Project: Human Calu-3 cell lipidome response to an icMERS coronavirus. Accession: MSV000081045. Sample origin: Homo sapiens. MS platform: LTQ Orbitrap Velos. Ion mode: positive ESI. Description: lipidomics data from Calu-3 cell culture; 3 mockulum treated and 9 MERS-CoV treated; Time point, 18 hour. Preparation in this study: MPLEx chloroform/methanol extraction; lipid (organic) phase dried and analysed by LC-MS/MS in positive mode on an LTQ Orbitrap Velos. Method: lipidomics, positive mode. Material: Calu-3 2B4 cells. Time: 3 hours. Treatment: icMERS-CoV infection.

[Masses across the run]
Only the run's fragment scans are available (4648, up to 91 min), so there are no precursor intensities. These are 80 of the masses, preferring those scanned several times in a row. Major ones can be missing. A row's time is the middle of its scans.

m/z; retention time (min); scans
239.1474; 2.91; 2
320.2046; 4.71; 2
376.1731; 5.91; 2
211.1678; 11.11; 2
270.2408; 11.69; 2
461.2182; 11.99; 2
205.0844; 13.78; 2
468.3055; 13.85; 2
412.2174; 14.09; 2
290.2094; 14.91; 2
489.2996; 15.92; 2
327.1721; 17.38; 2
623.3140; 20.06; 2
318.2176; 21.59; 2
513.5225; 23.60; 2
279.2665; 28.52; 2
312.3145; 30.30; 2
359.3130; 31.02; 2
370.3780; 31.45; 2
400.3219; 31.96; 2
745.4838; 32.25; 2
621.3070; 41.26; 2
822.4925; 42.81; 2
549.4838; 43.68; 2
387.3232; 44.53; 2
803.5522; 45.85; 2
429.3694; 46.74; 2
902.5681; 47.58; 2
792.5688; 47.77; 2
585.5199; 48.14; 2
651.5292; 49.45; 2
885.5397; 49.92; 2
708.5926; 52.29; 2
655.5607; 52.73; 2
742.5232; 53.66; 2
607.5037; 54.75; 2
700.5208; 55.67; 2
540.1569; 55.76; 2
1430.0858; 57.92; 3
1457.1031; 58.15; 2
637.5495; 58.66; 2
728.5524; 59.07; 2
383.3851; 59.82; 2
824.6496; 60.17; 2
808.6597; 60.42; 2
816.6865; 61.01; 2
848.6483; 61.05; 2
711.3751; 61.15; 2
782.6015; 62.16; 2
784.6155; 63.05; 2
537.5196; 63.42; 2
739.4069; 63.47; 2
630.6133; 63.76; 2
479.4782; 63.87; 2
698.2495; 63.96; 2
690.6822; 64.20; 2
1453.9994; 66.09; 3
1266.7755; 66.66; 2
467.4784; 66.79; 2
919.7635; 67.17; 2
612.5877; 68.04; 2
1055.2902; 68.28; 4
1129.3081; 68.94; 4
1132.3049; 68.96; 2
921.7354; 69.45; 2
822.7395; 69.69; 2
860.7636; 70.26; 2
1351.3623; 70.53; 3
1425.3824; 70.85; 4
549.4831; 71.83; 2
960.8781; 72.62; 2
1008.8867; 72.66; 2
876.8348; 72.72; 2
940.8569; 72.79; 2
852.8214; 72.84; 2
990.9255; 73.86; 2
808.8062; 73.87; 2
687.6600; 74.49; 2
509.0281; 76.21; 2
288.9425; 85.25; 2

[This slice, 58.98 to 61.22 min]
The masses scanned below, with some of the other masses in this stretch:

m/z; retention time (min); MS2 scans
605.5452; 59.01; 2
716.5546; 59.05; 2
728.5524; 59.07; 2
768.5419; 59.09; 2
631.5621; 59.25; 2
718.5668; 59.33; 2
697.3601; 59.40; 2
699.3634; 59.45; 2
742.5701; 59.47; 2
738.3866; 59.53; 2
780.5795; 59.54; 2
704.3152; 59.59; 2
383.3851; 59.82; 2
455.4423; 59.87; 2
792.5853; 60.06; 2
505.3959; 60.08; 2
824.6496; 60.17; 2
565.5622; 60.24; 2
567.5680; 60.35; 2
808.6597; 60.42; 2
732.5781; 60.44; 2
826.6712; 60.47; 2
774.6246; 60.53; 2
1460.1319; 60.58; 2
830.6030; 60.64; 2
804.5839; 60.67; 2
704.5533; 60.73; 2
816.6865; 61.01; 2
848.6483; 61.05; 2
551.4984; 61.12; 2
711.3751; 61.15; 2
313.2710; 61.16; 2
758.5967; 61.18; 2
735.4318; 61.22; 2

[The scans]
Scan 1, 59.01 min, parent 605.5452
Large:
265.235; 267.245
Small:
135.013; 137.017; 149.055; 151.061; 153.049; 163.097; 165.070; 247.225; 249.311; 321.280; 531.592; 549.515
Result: Ion formula C39H73O4+; adduct and structure open. This scan alone may not settle the call.

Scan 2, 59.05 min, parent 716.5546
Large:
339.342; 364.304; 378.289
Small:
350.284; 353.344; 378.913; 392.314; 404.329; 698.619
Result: Ion formula C40H79NO7P+; adduct and structure open. This scan alone may not settle the call.

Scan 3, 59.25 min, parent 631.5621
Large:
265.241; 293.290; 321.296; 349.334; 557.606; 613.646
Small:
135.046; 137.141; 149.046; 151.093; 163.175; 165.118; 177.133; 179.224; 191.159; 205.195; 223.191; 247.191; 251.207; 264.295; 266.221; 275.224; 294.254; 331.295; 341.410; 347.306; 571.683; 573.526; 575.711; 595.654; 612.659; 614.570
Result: Ion formula probably C41H75O4+. This scan alone may not settle the call.

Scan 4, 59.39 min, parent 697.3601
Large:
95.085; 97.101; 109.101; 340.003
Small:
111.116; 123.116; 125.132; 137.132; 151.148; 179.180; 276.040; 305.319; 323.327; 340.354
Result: Low-mass fragments fit 151.148 C11H19+, 137.132 C10H17+, 125.132 C9H17+, 123.116 C9H15+, 111.116 C8H15+, 109.101 C8H13+, 97.101 C7H13+, 95.085 C7H11+.

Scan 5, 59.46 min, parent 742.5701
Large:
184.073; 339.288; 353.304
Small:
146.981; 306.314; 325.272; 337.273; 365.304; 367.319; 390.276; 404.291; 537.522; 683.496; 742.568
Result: Ion formula probably C42H81NO7P+.
Fragment ions: 184.073 C5H15NO4P+; 325.272 C20H37O3+; 337.273 C21H37O3+; 339.288 C21H39O3+; 353.304 C22H41O3+; 365.304 C23H41O3+; 367.319 C23H43O3+; 390.276 C20H41NO4P+; 404.291 C21H43NO4P+; 537.522 C35H69O3+; 683.496 C39H72O7P+; 742.568 C42H81NO7P+ precursor

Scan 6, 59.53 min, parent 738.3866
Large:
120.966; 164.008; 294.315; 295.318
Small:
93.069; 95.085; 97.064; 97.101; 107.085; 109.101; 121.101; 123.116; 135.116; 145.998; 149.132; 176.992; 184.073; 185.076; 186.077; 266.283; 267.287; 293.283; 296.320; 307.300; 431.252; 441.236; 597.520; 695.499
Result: Low-mass fragments fit 135.116 C10H15+, 121.101 C9H13+, 109.101 C8H13+, 97.101 C7H13+, 97.064 C6H9O+, 95.085 C7H11+, 93.069 C7H9+.

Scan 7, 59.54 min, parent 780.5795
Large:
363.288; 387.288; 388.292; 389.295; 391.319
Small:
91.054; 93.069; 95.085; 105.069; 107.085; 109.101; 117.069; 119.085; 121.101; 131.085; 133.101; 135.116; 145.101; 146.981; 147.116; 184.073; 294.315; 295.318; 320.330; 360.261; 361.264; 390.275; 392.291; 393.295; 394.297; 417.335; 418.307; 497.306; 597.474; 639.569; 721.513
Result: Low-mass fragments fit 147.116 C11H15+, 145.101 C11H13+, 135.116 C10H15+, 133.101 C10H13+, 131.085 C10H11+, 121.101 C9H13+, 119.085 C9H11+, 109.101 C8H13+, 107.085 C8H11+, 105.069 C8H9+, 95.085 C7H11+, 93.069 C7H9+, 91.054 C7H7+.

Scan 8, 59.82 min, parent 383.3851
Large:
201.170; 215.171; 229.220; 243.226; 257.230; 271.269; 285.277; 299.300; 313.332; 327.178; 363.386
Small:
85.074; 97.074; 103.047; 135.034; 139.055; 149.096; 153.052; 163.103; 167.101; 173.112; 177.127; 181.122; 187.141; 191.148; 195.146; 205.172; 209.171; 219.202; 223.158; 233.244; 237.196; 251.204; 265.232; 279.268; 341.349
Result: Ion formula probably C25H51O2+. This scan alone may not settle the call. Some main peaks are unassigned, so the spectrum may be mixed.

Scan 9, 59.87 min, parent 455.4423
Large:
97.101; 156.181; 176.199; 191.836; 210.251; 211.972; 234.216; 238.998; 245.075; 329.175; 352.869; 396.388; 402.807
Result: Ion formula probably C29H59O3+. This scan alone may not settle the call.

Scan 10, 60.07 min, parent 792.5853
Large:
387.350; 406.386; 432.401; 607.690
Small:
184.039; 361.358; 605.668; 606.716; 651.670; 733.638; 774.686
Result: Ion formula probably C46H83NO7P+. This scan alone may not settle the call. Some main peaks are unassigned, so the spectrum may be mixed.

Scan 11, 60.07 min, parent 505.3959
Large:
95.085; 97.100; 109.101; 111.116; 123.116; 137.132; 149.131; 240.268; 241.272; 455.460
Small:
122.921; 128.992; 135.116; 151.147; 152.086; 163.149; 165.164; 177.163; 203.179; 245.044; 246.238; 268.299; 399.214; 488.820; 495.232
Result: Ion formula probably C30H53N2O4+. This scan alone may not settle the call.
Fragment ions: 95.085 C7H11+; 97.100 C7H13+; 109.101 C8H13+; 111.116 C8H15+; 123.116 C9H15+; 128.992 C3HN2O4+; 135.116 C10H15+; 137.132 C10H17+; 149.131 C11H17+; 151.147 C11H19+; 165.164 C12H21+; 177.163 C13H21+; 203.179 C15H23+; 240.268 C16H34N+; 268.299 C18H38N+

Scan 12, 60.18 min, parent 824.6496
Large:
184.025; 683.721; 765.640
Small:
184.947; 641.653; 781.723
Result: Ion formula C48H91NO7P+; adduct and structure open. This scan alone may not settle the call.

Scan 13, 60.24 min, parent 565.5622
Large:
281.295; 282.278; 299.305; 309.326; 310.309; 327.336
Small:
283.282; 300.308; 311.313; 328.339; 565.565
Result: [M+H]+ of C36H72N2O2; probably N-[2-(hexadecanoylamino)ethyl]octadecanamide, CCCCCCCCCCCCCCCCCC(=O)NCCNC(=O)CCCCCCCCCCCCCCC or a near isomer. Class: Fatty Acyls.
Fragment ions: 281.295 C18H37N2+; 282.278 C18H36NO+; 299.305 C18H39N2O+; 309.326 C20H41N2+; 310.309 C20H40NO+; 327.336 C20H43N2O+; 565.565 C36H73N2O2+ precursor

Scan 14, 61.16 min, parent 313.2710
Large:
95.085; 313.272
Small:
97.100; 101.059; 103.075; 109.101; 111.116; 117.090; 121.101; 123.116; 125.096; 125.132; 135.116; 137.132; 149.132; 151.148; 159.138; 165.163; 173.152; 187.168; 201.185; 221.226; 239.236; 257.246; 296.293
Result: Ion formula C19H37O3+; adduct and structure open.
Fragment ions: 95.085 C7H11+; 97.100 C7H13+; 103.075 C5H11O2+; 109.101 C8H13+; 111.116 C8H15+; 117.090 C6H13O2+; 123.116 C9H15+; 125.096 C8H13O+; 135.116 C10H15+; 137.132 C10H17+; 149.132 C11H17+; 151.148 C11H19+; 187.168 C11H23O2+; 221.226 C16H29+; 239.236 C16H31O+; 257.246 C16H33O2+; 313.272 C19H37O3+ precursor

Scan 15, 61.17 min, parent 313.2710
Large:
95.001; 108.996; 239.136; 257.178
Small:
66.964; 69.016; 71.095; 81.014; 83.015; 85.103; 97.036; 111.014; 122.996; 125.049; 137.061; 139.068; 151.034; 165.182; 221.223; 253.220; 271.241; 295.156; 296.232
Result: Ion formula C19H37O3+; adduct and structure open. This scan alone may not settle the call. Some main peaks are unassigned, so the spectrum may be mixed.

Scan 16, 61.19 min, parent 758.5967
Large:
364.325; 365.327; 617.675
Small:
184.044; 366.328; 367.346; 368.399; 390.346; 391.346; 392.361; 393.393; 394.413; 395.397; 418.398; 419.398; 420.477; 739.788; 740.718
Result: Ion formula probably C43H85NO7P+. This scan alone may not settle the call.

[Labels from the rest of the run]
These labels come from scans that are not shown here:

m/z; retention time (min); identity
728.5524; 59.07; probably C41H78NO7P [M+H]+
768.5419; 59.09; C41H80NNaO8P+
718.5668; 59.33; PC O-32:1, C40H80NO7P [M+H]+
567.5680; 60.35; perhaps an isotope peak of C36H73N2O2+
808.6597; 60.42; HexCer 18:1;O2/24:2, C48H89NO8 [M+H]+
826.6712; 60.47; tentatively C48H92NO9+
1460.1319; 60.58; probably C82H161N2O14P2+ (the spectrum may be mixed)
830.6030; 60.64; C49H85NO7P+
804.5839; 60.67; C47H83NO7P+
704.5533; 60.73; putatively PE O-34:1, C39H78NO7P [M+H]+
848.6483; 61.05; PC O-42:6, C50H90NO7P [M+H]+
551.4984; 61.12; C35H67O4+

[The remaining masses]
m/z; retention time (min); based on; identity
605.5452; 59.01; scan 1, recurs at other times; probably C39H73O4+ (perhaps background, or a peak's tail)
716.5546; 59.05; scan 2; probably C40H79NO7P+
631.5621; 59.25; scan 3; tentatively C41H75O4+
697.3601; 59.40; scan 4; unknown
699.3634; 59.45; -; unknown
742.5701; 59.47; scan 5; tentatively C42H81NO7P+
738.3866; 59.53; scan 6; unknown
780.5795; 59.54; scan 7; unknown
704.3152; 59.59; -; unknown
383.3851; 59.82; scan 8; tentatively C25H51O2+ (the spectrum may be mixed)
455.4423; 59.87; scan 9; tentatively C29H59O3+
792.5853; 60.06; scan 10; tentatively C46H83NO7P+ (the spectrum may be mixed)
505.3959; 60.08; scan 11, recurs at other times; tentatively C30H53N2O4+ (perhaps background, or a peak's tail)
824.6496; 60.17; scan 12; probably C48H91NO7P+
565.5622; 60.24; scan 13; likely N-[2-(hexadecanoylamino)ethyl]octadecanamide or an isomer, C36H72N2O2 [M+H]+, usually a lab contaminant
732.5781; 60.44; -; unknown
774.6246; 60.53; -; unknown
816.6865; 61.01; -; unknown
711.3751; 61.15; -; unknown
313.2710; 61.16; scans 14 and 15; C19H37O3+
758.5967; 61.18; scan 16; tentatively C43H85NO7P+
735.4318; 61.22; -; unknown